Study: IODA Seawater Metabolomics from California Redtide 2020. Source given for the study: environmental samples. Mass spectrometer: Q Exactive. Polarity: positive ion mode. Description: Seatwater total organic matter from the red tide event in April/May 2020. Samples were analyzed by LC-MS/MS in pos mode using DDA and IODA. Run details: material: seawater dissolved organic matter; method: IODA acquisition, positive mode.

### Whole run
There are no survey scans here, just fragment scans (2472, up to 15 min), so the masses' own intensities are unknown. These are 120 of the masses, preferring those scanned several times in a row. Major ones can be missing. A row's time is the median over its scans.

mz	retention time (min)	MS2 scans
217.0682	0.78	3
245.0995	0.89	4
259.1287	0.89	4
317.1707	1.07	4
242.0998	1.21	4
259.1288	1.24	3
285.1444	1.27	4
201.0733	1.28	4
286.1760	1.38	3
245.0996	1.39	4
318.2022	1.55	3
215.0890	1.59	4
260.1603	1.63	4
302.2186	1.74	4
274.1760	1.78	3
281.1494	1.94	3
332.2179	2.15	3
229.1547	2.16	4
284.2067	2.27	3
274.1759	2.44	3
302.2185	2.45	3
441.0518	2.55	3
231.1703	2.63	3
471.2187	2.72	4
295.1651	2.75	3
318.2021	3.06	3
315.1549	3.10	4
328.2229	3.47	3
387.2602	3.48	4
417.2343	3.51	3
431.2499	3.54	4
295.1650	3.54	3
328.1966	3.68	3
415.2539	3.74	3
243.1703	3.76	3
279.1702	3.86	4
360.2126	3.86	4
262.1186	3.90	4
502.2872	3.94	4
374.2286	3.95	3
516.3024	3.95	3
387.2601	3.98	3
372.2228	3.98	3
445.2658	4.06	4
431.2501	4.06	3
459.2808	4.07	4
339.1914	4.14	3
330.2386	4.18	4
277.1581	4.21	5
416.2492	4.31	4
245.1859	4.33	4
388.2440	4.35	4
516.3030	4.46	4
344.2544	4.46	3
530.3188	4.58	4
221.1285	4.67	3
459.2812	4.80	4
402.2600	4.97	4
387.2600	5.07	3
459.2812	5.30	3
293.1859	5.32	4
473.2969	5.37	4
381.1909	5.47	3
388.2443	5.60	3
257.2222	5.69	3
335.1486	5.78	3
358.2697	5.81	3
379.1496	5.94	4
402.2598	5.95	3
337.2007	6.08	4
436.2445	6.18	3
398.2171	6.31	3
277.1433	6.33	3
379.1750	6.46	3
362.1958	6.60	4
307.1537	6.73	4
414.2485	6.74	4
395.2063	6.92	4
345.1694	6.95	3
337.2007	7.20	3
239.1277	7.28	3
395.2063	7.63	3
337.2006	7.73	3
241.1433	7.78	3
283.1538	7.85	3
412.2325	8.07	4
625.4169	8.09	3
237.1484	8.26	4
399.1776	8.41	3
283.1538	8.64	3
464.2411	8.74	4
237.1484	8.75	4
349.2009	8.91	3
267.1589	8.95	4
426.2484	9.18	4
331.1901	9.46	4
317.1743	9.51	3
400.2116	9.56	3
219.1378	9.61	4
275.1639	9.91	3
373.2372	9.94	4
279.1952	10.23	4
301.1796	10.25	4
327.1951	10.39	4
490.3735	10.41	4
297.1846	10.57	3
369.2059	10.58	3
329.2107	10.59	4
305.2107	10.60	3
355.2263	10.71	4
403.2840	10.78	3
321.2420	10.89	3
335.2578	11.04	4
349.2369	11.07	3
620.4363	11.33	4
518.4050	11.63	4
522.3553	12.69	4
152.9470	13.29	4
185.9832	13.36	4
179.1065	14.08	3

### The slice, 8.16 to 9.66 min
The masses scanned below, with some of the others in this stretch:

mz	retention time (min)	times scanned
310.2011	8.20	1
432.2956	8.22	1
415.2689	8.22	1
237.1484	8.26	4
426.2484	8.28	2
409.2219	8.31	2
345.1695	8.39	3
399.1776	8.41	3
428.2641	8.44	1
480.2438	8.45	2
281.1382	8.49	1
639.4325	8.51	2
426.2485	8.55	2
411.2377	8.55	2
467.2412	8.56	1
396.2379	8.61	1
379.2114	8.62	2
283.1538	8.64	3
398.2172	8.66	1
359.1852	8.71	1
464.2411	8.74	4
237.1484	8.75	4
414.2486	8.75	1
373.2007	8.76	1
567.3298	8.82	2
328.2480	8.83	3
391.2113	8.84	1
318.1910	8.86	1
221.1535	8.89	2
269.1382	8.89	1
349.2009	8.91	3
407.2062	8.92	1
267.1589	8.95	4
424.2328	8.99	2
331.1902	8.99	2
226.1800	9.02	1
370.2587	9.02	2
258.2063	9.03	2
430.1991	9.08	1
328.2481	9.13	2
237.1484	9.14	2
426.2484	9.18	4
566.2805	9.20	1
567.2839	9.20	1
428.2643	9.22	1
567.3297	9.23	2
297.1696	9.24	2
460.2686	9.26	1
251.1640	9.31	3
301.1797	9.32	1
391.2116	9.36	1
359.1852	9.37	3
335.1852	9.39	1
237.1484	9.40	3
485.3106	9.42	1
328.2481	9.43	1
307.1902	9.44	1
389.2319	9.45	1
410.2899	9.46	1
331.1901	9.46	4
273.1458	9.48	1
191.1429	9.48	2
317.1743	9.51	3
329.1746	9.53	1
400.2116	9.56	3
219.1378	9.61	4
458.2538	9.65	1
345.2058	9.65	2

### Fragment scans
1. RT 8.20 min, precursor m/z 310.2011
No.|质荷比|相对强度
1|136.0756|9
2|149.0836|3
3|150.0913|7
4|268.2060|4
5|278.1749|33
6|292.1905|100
The ion is C17H28NO4+. Confidence 1.00.
Peaks: 136.0756 = C8H10NO+; 150.0913 = C9H12NO+; 278.1749 = C16H24NO3+ loss of CH4O; 292.1905 = C17H26NO3+ loss of H2O

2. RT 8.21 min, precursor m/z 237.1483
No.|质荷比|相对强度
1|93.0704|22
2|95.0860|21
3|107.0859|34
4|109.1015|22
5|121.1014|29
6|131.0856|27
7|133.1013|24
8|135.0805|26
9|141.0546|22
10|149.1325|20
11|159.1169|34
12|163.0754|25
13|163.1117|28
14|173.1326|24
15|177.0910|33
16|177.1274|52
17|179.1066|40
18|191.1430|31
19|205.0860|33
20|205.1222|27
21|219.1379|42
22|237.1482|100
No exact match. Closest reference: Walleminone, C=C1CC(O)C(O)C(C)C(=O)CC2C1CC2(C)C ([M+H-H2O]+ 235.1693), shifted by +1.9793 (+O -CH2). Ion formula C14H21O3+. Treat the relationship as a lead only.
Peaks: 93.0704 = C7H9+; 95.0860 = C7H11+; 107.0859 = C8H11+; 109.1015 = C8H13+; 159.1169 = C12H15+ loss of C2H6O3; 163.0754 = C10H11O2+ loss of C4H10O; 163.1117 = C11H15O+ loss of C3H6O2; 173.1326 = C13H17+ loss of CH2O2 + H2O; 177.0910 = C11H13O2+ loss of C3H8O; 177.1274 = C12H17O+ loss of C2H4O2; 179.1066 = C11H15O2+ loss of C3H6O; 191.1430 = C13H19O+ loss of CH2O2; 219.1379 = C14H19O2+ loss of H2O; 237.1482 = C14H21O3+ precursor

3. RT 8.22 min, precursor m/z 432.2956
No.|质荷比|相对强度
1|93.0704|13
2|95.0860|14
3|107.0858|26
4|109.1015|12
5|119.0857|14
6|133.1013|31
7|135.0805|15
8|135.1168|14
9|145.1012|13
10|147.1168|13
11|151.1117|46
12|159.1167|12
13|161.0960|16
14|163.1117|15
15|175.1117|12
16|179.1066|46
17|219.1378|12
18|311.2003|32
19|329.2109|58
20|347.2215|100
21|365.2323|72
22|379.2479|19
Ion C22H42NO7+, likely [M+NH4]+ of C22H38O7; structure open. Confidence 0.93.
Peaks: 93.0704 = C7H9+; 95.0860 = C7H11+; 107.0858 = C8H11+; 109.1015 = C8H13+; 119.0857 = C9H11+; 135.1168 = C10H15+; 147.1168 = C11H15+; 151.1117 = C10H15O+; 159.1167 = C12H15+; 161.0960 = C11H13O+; 163.1117 = C11H15O+; 175.1117 = C12H15O+; 179.1066 = C11H15O2+; 219.1378 = C14H19O2+; 329.2109 = C21H29O3+; 347.2215 = C21H31O4+; 365.2323 = C21H33O5+; 379.2479 = C22H35O5+ loss of 2 H2O + NH3

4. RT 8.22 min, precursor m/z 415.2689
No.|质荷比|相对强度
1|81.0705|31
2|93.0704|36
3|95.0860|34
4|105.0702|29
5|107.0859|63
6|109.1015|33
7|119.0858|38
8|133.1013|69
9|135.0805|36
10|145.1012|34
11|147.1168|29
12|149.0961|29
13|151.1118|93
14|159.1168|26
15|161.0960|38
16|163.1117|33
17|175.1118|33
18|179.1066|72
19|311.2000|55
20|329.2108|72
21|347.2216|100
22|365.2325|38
Elutes with scan 3, and together they fit one molecule, C22H38O7, as [M+NH4]+ there and [M+H]+ here. That would make the ion C22H39O7+.
Peaks: 81.0705 = C6H9+; 93.0704 = C7H9+; 95.0860 = C7H11+; 105.0702 = C8H9+; 107.0859 = C8H11+; 109.1015 = C8H13+; 119.0858 = C9H11+; 147.1168 = C11H15+; 151.1118 = C10H15O+; 159.1168 = C12H15+; 161.0960 = C11H13O+; 163.1117 = C11H15O+; 175.1118 = C12H15O+; 179.1066 = C11H15O2+; 311.2000 = C21H27O2+; 329.2108 = C21H29O3+; 347.2216 = C21H31O4+; 365.2325 = C21H33O5+

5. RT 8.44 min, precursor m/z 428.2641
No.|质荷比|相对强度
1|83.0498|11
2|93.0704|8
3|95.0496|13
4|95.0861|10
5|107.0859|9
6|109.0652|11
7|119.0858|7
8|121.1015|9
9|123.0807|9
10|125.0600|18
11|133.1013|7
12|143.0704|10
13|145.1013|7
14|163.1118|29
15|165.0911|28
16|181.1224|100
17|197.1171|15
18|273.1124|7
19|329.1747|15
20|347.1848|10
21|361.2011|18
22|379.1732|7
Ion C22H38NO7+, likely [M+NH4]+ of C22H34O7; structure open. Confidence 0.98.
Peaks: 83.0498 = C5H7O+; 93.0704 = C7H9+; 95.0496 = C6H7O+; 95.0861 = C7H11+; 107.0859 = C8H11+; 109.0652 = C7H9O+; 119.0858 = C9H11+; 123.0807 = C8H11O+; 125.0600 = C7H9O2+; 143.0704 = C7H11O3+; 163.1118 = C11H15O+; 165.0911 = C10H13O2+; 181.1224 = C11H17O2+; 197.1171 = C11H17O3+; 329.1747 = C20H25O4+; 347.1848 = C20H27O5+; 361.2011 = C21H29O5+

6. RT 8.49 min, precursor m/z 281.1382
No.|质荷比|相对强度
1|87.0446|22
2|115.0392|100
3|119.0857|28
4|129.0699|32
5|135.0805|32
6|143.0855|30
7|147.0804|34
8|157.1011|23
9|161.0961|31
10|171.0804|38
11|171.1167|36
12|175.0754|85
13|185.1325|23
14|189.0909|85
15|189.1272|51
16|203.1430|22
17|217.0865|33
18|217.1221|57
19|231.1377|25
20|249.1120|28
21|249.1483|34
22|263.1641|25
Ion C15H21O5+, likely [M+H]+ of C15H20O5; structure open. Confidence 0.83.
Peaks: 87.0446 = C4H7O2+; 115.0392 = C5H7O3+; 119.0857 = C9H11+; 129.0699 = C10H9+; 143.0855 = C11H11+; 147.0804 = C10H11O+; 157.1011 = C12H13+; 161.0961 = C11H13O+; 171.0804 = C12H11O+; 171.1167 = C13H15+; 175.0754 = C11H11O2+; 185.1325 = C14H17+ loss of CH4O5; 189.0909 = C12H13O2+ loss of C3H8O3; 189.1272 = C13H17O+ loss of C2H4O4; 203.1430 = C14H19O+ loss of CH2O4; 217.0865 = C13H13O3+; 217.1221 = C14H17O2+ loss of CH2O2 + H2O; 249.1120 = C14H17O4+ loss of CH4O

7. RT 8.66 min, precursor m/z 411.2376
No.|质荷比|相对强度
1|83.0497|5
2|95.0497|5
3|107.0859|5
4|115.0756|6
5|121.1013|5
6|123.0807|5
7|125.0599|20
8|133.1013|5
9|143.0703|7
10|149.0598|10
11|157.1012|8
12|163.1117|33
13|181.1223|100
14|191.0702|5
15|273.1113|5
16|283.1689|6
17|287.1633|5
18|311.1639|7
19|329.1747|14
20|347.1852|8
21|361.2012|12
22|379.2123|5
Ion C22H35O7+, likely [M+H]+ of C22H34O7; structure open. Confidence 0.91.
Peaks: 83.0497 = C5H7O+; 95.0497 = C6H7O+; 107.0859 = C8H11+; 115.0756 = C6H11O2+; 123.0807 = C8H11O+; 125.0599 = C7H9O2+; 143.0703 = C7H11O3+; 149.0598 = C9H9O2+; 157.1012 = C12H13+; 163.1117 = C11H15O+; 181.1223 = C11H17O2+; 191.0702 = C11H11O3+; 283.1689 = C19H23O2+; 311.1639 = C20H23O3+; 329.1747 = C20H25O4+; 347.1852 = C20H27O5+; 361.2012 = C21H29O5+; 379.2123 = C21H31O6+ loss of CH4O

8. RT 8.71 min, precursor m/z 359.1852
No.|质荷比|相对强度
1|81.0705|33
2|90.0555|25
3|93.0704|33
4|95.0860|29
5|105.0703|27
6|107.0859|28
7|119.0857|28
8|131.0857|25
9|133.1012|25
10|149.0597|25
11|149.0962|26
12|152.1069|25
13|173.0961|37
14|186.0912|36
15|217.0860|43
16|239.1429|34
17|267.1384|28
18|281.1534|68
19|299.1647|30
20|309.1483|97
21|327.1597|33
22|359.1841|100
The ion is C21H27O5+. Confidence 1.00.
Peaks: 81.0705 = C6H9+; 93.0704 = C7H9+; 95.0860 = C7H11+; 105.0703 = C8H9+; 107.0859 = C8H11+; 119.0857 = C9H11+; 149.0597 = C9H9O2+; 173.0961 = C12H13O+; 217.0860 = C13H13O3+; 239.1429 = C17H19O+; 267.1384 = C18H19O2+ loss of C3H8O3; 281.1534 = C19H21O2+ loss of C2H6O3; 299.1647 = C19H23O3+ loss of C2H4O2; 309.1483 = C20H21O3+; 327.1597 = C20H23O4+ loss of CH4O; 359.1841 = C21H27O5+ precursor

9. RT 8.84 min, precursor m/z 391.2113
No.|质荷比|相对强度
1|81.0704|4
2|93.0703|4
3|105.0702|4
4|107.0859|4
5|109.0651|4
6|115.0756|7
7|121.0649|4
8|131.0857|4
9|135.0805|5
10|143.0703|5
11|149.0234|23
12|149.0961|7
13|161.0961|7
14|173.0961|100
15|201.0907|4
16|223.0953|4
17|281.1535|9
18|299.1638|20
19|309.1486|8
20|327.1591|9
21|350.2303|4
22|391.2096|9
Ion C22H31O6+, likely [M+H]+ of C22H30O6; structure open. Confidence 0.95.
Peaks: 93.0703 = C7H9+; 105.0702 = C8H9+; 109.0651 = C7H9O+; 115.0756 = C6H11O2+; 121.0649 = C8H9O+; 143.0703 = C7H11O3+; 149.0234 = C8H5O3+; 161.0961 = C11H13O+; 173.0961 = C12H13O+; 201.0907 = C13H13O2+; 281.1535 = C19H21O2+; 299.1638 = C19H23O3+ loss of C3H8O3; 309.1486 = C20H21O3+; 327.1591 = C20H23O4+; 391.2096 = C22H31O6+ precursor

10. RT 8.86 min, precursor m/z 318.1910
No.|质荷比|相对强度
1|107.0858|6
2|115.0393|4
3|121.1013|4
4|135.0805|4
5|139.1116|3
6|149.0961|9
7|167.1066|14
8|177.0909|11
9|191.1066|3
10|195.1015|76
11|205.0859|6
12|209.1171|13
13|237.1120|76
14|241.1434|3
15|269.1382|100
Ion C15H28NO6+, likely [M+NH4]+ of C15H24O6; structure open. Confidence 0.99.
Peaks: 107.0858 = C8H11+; 167.1066 = C10H15O2+; 205.0859 = C12H13O3+; 209.1171 = C12H17O3+; 237.1120 = C13H17O4+; 269.1382 = C14H21O5+

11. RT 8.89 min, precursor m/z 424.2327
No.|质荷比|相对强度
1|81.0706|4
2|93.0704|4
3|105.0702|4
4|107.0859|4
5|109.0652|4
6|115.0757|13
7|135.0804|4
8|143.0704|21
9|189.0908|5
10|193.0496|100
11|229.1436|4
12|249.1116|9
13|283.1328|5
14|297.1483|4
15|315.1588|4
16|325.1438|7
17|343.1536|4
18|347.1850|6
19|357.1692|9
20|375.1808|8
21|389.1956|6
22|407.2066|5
Ion C22H34NO7+, likely [M+NH4]+ of C22H30O7; structure open. Confidence 0.91.
Peaks: 81.0706 = C6H9+; 107.0859 = C8H11+; 115.0757 = C6H11O2+; 143.0704 = C7H11O3+; 189.0908 = C12H13O2+; 193.0496 = C10H9O4+; 229.1436 = C12H21O4+; 249.1116 = C14H17O4+; 297.1483 = C19H21O3+; 325.1438 = C20H21O4+; 343.1536 = C20H23O5+; 347.1850 = C20H27O5+ loss of C2H7NO2; 357.1692 = C21H25O5+; 375.1808 = C21H27O6+; 389.1956 = C22H29O6+ loss of H2O + NH3; 407.2066 = C22H31O7+ loss of NH3

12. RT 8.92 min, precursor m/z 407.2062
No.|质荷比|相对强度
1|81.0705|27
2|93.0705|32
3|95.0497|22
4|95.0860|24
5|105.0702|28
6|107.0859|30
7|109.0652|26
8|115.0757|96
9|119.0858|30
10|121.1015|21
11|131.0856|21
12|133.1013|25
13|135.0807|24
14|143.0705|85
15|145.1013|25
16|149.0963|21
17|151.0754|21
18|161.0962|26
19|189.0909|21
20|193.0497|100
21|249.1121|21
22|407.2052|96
Elutes with scan 11, and the two masses fit one molecule, C22H30O7, as [M+NH4]+ there and [M+H]+ here. So this ion is probably C22H31O7+.
Peaks: 81.0705 = C6H9+; 93.0705 = C7H9+; 95.0497 = C6H7O+; 95.0860 = C7H11+; 105.0702 = C8H9+; 107.0859 = C8H11+; 109.0652 = C7H9O+; 115.0757 = C6H11O2+; 119.0858 = C9H11+; 143.0705 = C7H11O3+; 151.0754 = C9H11O2+; 161.0962 = C11H13O+; 189.0909 = C12H13O2+; 193.0497 = C10H9O4+; 249.1121 = C14H17O4+; 407.2052 = C22H31O7+ precursor

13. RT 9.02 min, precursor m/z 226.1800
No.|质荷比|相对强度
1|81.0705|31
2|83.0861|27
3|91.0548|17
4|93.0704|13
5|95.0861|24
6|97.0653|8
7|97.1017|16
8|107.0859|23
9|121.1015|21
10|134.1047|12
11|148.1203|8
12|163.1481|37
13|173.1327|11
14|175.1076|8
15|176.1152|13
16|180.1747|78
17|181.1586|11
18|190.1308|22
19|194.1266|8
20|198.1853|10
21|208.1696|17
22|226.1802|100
The ion is C13H24NO2+. Confidence 1.00.
Peaks: 81.0705 = C6H9+; 83.0861 = C6H11+; 91.0548 = C7H7+; 93.0704 = C7H9+; 95.0861 = C7H11+; 97.0653 = C6H9O+; 97.1017 = C7H13+; 107.0859 = C8H11+; 163.1481 = C12H19+ loss of CH5NO2; 173.1327 = C13H17+ loss of 2 H2O + NH3; 180.1747 = C12H22N+ loss of CH2O2; 181.1586 = C12H21O+ loss of CH3NO; 198.1853 = C12H24NO+ loss of CO; 208.1696 = C13H22NO+ loss of H2O; 226.1802 = C13H24NO2+ precursor
Candidates, with the chance of each: 13-amino-13-oxotridecanoic acid, NC(=O)CCCCCCCCCCCC(=O)O as [M+H-H2O]+ (in silico): 0.09; azacyclotetradecane-2,14-dione, O=C1CCCCCCCCCCCC(=O)N1 as [M+H]+: 0.03; 12-(methylamino)-12-oxododecanoic acid, CNC(=O)CCCCCCCCCCC(=O)O as [M+H-H2O]+: 0.03; not listed: 0.85

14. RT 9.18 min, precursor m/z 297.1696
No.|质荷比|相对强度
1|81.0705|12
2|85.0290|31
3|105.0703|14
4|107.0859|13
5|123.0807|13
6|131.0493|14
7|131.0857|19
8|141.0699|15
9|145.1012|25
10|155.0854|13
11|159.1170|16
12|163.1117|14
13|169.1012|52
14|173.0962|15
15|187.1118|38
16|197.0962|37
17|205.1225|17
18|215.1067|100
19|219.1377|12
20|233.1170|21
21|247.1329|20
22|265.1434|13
Ion C16H25O5+, likely [M+H]+ of C16H24O5; structure open. Confidence 0.92.
Peaks: 81.0705 = C6H9+; 85.0290 = C4H5O2+; 105.0703 = C8H9+; 107.0859 = C8H11+; 123.0807 = C8H11O+; 131.0493 = C9H7O+; 141.0699 = C11H9+; 155.0854 = C12H11+; 159.1170 = C12H15+; 163.1117 = C11H15O+; 169.1012 = C13H13+; 187.1118 = C13H15O+; 197.0962 = C14H13O+; 205.1225 = C13H17O2+ loss of C3H8O3; 215.1067 = C14H15O2+; 219.1377 = C14H19O2+ loss of C2H6O3; 233.1170 = C14H17O3+; 247.1329 = C15H19O3+; 265.1434 = C15H21O4+ loss of CH4O

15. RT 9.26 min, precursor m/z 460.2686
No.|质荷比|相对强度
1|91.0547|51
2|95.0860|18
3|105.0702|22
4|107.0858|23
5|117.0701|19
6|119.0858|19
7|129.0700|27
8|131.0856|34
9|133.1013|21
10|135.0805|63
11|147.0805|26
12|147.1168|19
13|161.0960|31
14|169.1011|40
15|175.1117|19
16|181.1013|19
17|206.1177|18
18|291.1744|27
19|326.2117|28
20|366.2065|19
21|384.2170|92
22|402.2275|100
The ion is C26H38NO6+. Confidence 0.97.
Peaks: 91.0547 = C7H7+; 95.0860 = C7H11+; 105.0702 = C8H9+; 107.0858 = C8H11+; 117.0701 = C9H9+; 119.0858 = C9H11+; 129.0700 = C10H9+; 147.0805 = C10H11O+; 147.1168 = C11H15+; 161.0960 = C11H13O+; 169.1011 = C13H13+; 175.1117 = C12H15O+; 181.1013 = C14H13+; 206.1177 = C12H16NO2+; 326.2117 = C21H28NO2+; 366.2065 = C23H28NO3+; 384.2170 = C23H30NO4+ loss of C3H8O2; 402.2275 = C23H32NO5+ loss of C3H6O

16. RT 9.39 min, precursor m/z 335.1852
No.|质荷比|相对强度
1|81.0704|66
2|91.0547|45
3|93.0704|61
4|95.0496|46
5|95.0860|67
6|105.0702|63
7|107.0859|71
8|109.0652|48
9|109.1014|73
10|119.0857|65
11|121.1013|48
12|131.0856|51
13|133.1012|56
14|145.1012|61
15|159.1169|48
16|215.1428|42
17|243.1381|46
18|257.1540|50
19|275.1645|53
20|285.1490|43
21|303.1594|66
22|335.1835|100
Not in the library, but it fragments like 3-HYDROXY-4-(SUCCIN-2-YL)-CARYOLANE delta-LACTONE (CC12CCC3C(CC3(C)C)C3(C1)OC(=O)CC(C(=O)O)C3CC2) offset by +13.9793 = +O -H2. That gives C19H26O5 ([M+H]+). Treat the relationship as a lead only.
Peaks: 81.0704 = C6H9+; 91.0547 = C7H7+; 93.0704 = C7H9+; 95.0496 = C6H7O+; 95.0860 = C7H11+; 105.0702 = C8H9+; 107.0859 = C8H11+; 109.0652 = C7H9O+; 109.1014 = C8H13+; 119.0857 = C9H11+; 159.1169 = C12H15+; 335.1835 = C19H27O5+ precursor

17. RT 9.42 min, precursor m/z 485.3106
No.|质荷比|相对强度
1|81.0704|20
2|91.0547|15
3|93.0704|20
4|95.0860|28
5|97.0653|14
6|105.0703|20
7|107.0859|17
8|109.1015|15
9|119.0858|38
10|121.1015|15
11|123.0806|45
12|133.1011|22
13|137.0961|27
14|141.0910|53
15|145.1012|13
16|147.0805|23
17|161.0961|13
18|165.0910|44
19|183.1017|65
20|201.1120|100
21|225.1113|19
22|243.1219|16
Ion C26H45O8+, likely [M+H]+ of C26H44O8; structure open. Confidence 0.94.
Peaks: 81.0704 = C6H9+; 91.0547 = C7H7+; 93.0704 = C7H9+; 95.0860 = C7H11+; 97.0653 = C6H9O+; 105.0703 = C8H9+; 107.0859 = C8H11+; 109.1015 = C8H13+; 119.0858 = C9H11+; 123.0806 = C8H11O+; 137.0961 = C9H13O+; 141.0910 = C8H13O2+; 147.0805 = C10H11O+; 161.0961 = C11H13O+; 165.0910 = C10H13O2+; 183.1017 = C10H15O3+; 201.1120 = C10H17O4+; 225.1113 = C12H17O4+; 243.1219 = C12H19O5+

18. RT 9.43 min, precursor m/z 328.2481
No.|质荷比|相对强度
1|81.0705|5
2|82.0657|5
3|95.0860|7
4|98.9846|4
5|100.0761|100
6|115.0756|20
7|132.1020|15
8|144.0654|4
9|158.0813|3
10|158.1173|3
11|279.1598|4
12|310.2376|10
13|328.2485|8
The ion is C18H34NO4+. Confidence 1.00.
Peaks: 81.0705 = C6H9+; 82.0657 = C5H8N+; 95.0860 = C7H11+; 100.0761 = C5H10NO+; 115.0756 = C6H11O2+; 132.1020 = C6H14NO2+; 144.0654 = C6H10NO3+; 310.2376 = C18H32NO3+ loss of H2O; 328.2485 = C18H34NO4+ precursor

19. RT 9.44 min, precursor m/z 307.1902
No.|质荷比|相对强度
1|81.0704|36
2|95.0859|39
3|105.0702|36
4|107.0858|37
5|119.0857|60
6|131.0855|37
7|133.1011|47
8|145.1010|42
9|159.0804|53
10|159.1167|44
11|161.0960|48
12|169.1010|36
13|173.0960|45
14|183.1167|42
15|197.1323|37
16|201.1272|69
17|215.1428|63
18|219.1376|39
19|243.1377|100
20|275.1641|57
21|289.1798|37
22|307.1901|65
The ion is C18H27O4+. Confidence 1.00.
Peaks: 81.0704 = C6H9+; 95.0859 = C7H11+; 105.0702 = C8H9+; 107.0858 = C8H11+; 119.0857 = C9H11+; 159.0804 = C11H11O+; 159.1167 = C12H15+; 161.0960 = C11H13O+; 173.0960 = C12H13O+; 197.1323 = C15H17+; 201.1272 = C14H17O+; 215.1428 = C15H19O+ loss of C3H8O3; 219.1376 = C14H19O2+ loss of C4H8O2; 243.1377 = C16H19O2+; 275.1641 = C17H23O3+ loss of CH4O; 289.1798 = C18H25O3+ loss of H2O; 307.1901 = C18H27O4+ precursor

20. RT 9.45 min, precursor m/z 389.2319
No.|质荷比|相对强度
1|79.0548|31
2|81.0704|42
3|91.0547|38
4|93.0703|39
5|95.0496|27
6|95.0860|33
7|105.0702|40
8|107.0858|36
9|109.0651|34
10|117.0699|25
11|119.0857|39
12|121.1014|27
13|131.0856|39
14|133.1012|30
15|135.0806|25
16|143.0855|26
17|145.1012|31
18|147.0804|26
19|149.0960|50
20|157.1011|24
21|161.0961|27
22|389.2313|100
The ion is C23H33O5+. Confidence 0.99.
Peaks: 79.0548 = C6H7+; 81.0704 = C6H9+; 91.0547 = C7H7+; 93.0703 = C7H9+; 95.0496 = C6H7O+; 95.0860 = C7H11+; 105.0702 = C8H9+; 107.0858 = C8H11+; 109.0651 = C7H9O+; 117.0699 = C9H9+; 119.0857 = C9H11+; 143.0855 = C11H11+; 147.0804 = C10H11O+; 157.1011 = C12H13+; 161.0961 = C11H13O+; 389.2313 = C23H33O5+ precursor

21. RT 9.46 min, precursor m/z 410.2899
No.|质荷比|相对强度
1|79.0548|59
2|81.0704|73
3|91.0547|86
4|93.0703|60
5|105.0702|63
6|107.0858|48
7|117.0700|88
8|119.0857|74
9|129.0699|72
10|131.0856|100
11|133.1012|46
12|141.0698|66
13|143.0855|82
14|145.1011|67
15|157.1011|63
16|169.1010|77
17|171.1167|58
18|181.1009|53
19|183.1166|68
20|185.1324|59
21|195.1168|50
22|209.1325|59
Ion C23H40NO5+, likely [M+NH4]+ of C23H36O5; structure open. Confidence 0.95.
Peaks: 79.0548 = C6H7+; 81.0704 = C6H9+; 91.0547 = C7H7+; 93.0703 = C7H9+; 105.0702 = C8H9+; 107.0858 = C8H11+; 117.0700 = C9H9+; 119.0857 = C9H11+; 129.0699 = C10H9+; 141.0698 = C11H9+; 143.0855 = C11H11+; 157.1011 = C12H13+; 169.1010 = C13H13+; 171.1167 = C13H15+; 181.1009 = C14H13+; 183.1166 = C14H15+; 185.1324 = C14H17+; 195.1168 = C15H15+; 209.1325 = C16H17+

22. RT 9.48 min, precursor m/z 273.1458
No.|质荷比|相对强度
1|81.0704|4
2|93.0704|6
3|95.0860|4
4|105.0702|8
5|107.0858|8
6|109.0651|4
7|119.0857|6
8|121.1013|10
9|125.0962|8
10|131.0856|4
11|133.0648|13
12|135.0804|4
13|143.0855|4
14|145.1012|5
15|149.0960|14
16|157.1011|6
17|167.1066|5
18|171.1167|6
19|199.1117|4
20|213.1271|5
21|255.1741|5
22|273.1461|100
Ion C15H22NaO3+, likely [M+Na]+ of C15H22O3; structure open. Confidence 0.96.
Peaks: 81.0704 = C6H9+; 93.0704 = C7H9+; 95.0860 = C7H11+; 105.0702 = C8H9+; 107.0858 = C8H11+; 109.0651 = C7H9O+; 119.0857 = C9H11+; 125.0962 = C8H13O+; 133.0648 = C9H9O+; 143.0855 = C11H11+; 157.1011 = C12H13+; 167.1066 = C10H15O2+; 171.1167 = C13H15+; 199.1117 = C14H15O+; 213.1271 = C15H17O+; 273.1461 = C15H22NaO3+ precursor

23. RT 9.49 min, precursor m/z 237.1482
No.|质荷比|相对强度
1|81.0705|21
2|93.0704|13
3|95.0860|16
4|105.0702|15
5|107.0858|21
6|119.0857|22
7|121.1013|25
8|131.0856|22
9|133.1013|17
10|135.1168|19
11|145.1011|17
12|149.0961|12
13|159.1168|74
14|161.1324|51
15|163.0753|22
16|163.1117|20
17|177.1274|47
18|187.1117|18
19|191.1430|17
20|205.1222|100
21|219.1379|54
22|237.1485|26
Ion C14H21O3+, likely [M+H]+ of C14H20O3; structure open. Confidence 0.88.
Peaks: 81.0705 = C6H9+; 93.0704 = C7H9+; 95.0860 = C7H11+; 105.0702 = C8H9+; 107.0858 = C8H11+; 119.0857 = C9H11+; 135.1168 = C10H15+; 159.1168 = C12H15+ loss of C2H6O3; 161.1324 = C12H17+ loss of C2H4O3; 163.0753 = C10H11O2+ loss of C4H10O; 163.1117 = C11H15O+ loss of C3H6O2; 177.1274 = C12H17O+ loss of C2H4O2; 187.1117 = C13H15O+; 191.1430 = C13H19O+ loss of CH2O2; 205.1222 = C13H17O2+ loss of CH4O; 219.1379 = C14H19O2+ loss of H2O; 237.1485 = C14H21O3+ precursor

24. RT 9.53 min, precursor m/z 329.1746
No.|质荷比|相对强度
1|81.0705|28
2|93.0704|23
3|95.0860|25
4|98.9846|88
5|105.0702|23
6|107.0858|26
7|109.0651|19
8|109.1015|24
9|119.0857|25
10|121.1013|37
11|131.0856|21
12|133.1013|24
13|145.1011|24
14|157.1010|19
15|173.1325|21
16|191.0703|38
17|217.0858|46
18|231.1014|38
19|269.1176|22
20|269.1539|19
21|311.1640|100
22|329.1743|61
The ion is C20H25O4+. Confidence 1.00.
Peaks: 81.0705 = C6H9+; 93.0704 = C7H9+; 95.0860 = C7H11+; 105.0702 = C8H9+; 107.0858 = C8H11+; 109.0651 = C7H9O+; 109.1015 = C8H13+; 119.0857 = C9H11+; 157.1010 = C12H13+; 173.1325 = C13H17+; 191.0703 = C11H11O3+; 217.0858 = C13H13O3+; 231.1014 = C14H15O3+ loss of C6H10O; 269.1176 = C17H17O3+ loss of C3H8O; 269.1539 = C18H21O2+ loss of C2H4O2; 311.1640 = C20H23O3+ loss of H2O; 329.1743 = C20H25O4+ precursor

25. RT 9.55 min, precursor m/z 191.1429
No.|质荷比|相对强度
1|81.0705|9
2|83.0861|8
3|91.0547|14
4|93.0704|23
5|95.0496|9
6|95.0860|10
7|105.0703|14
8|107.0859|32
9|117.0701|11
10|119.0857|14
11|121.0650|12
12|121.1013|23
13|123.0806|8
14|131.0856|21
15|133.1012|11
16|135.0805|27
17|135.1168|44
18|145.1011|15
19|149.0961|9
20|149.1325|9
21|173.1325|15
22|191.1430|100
The ion is C13H19O+. Confidence 1.00.
Peaks: 81.0705 = C6H9+; 83.0861 = C6H11+; 91.0547 = C7H7+; 93.0704 = C7H9+ loss of C6H10O; 95.0496 = C6H7O+ loss of C7H12; 95.0860 = C7H11+ loss of C6H8O; 105.0703 = C8H9+ loss of C5H10O; 107.0859 = C8H11+ loss of C5H8O; 117.0701 = C9H9+ loss of C4H10O; 119.0857 = C9H11+ loss of C4H8O; 121.0650 = C8H9O+ loss of C5H10; 123.0806 = C8H11O+ loss of C5H8; 135.1168 = C10H15+ loss of C3H4O; 149.1325 = C11H17+ loss of C2H2O; 173.1325 = C13H17+ loss of H2O; 191.1430 = C13H19O+ precursor

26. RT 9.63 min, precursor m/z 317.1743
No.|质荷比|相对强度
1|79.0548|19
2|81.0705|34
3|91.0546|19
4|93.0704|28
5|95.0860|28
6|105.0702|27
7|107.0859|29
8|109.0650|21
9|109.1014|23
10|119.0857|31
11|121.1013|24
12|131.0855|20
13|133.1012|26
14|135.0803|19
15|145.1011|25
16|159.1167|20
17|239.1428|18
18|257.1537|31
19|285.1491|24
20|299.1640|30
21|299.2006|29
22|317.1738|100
The ion is C19H25O4+. Confidence 1.00.
Peaks: 79.0548 = C6H7+; 81.0705 = C6H9+; 91.0546 = C7H7+; 93.0704 = C7H9+; 95.0860 = C7H11+; 105.0702 = C8H9+; 107.0859 = C8H11+; 109.0650 = C7H9O+; 109.1014 = C8H13+; 119.0857 = C9H11+; 159.1167 = C12H15+; 239.1428 = C17H19O+ loss of C2H6O3; 257.1537 = C17H21O2+ loss of C2H4O2; 285.1491 = C18H21O3+ loss of CH4O; 299.1640 = C19H23O3+ loss of H2O; 317.1738 = C19H25O4+ precursor

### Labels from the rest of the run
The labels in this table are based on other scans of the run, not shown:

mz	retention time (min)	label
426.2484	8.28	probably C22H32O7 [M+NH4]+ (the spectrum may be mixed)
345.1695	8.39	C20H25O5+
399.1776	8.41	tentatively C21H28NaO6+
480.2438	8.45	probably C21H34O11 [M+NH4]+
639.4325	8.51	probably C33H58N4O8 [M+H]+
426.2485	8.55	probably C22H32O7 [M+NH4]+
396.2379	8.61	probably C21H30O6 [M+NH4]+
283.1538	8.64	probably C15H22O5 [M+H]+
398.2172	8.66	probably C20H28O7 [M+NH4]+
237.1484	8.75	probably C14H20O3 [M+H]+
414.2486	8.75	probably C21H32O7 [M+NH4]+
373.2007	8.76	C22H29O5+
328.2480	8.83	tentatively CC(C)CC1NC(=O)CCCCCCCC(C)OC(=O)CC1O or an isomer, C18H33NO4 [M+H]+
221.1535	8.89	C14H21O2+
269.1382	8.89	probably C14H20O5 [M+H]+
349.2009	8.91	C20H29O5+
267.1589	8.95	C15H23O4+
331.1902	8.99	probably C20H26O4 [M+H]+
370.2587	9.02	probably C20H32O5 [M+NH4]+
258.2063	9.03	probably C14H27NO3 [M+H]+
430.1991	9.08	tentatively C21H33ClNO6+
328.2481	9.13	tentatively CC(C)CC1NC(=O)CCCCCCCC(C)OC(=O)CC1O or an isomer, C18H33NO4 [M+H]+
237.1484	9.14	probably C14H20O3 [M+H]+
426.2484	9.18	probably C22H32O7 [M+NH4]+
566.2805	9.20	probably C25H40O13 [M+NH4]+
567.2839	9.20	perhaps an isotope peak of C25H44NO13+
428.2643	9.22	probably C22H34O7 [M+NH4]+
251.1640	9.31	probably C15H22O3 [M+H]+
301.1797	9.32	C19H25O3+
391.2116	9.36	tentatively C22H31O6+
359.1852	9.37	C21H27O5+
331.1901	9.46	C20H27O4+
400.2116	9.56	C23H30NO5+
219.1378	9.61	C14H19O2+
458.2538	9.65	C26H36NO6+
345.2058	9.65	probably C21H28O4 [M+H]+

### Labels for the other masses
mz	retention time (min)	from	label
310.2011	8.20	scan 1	C17H28NO4+
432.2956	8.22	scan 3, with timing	probably [M+NH4]+ of the molecule that gives 415.2689 (C22H38O7)
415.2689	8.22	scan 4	probably C22H38O7 [M+H]+
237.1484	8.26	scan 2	C14H21O3+
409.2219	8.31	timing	probably [M+H]+ of the molecule that gives 426.2484 (C22H32O7)
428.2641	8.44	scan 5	probably C22H34O7 [M+NH4]+
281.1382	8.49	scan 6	probably C15H20O5 [M+H]+
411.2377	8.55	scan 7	probably C22H34O7 [M+H]+
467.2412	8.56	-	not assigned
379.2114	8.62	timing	probably [M+H]+ of the molecule that gives 396.2379 (C21H30O6)
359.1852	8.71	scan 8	C21H27O5+
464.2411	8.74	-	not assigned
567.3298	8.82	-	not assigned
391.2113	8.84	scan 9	probably C22H30O6 [M+H]+
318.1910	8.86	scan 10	probably C15H24O6 [M+NH4]+
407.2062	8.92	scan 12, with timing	probably [M+H]+ of the molecule that gives 424.2328 (C22H30O7)
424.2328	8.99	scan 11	probably C22H30O7 [M+NH4]+
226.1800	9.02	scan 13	C13H24NO2+
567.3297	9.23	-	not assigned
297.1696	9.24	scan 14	probably C16H24O5 [M+H]+
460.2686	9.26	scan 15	C26H38NO6+
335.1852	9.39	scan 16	probably C19H26O5 [M+H]+
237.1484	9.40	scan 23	probably C14H20O3 [M+H]+
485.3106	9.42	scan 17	probably C26H44O8 [M+H]+
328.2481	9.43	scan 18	C18H34NO4+
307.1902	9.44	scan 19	C18H27O4+
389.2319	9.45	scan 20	C23H33O5+
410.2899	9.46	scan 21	probably C23H36O5 [M+NH4]+
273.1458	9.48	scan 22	probably C15H22O3 [M+Na]+
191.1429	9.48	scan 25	C13H19O+
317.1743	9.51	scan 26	C19H25O4+
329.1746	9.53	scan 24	C20H25O4+

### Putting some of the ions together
- At 8.22 min, 2 masses probably come from one molecule, C22H38O7: 415.2689 [M+H]+ and 432.2956 [M+NH4]+.
- At 8.28 min, 2 masses probably come from one molecule, C22H32O7: 426.2484 [M+NH4]+ and 409.2219 [M+H]+.
- At 8.61 min, 2 masses probably come from one molecule, C21H30O6: 396.2379 [M+NH4]+ and 379.2114 [M+H]+.
- At 8.99 min, 2 masses probably come from one molecule, C22H30O7: 424.2328 [M+NH4]+ and 407.2062 [M+H]+.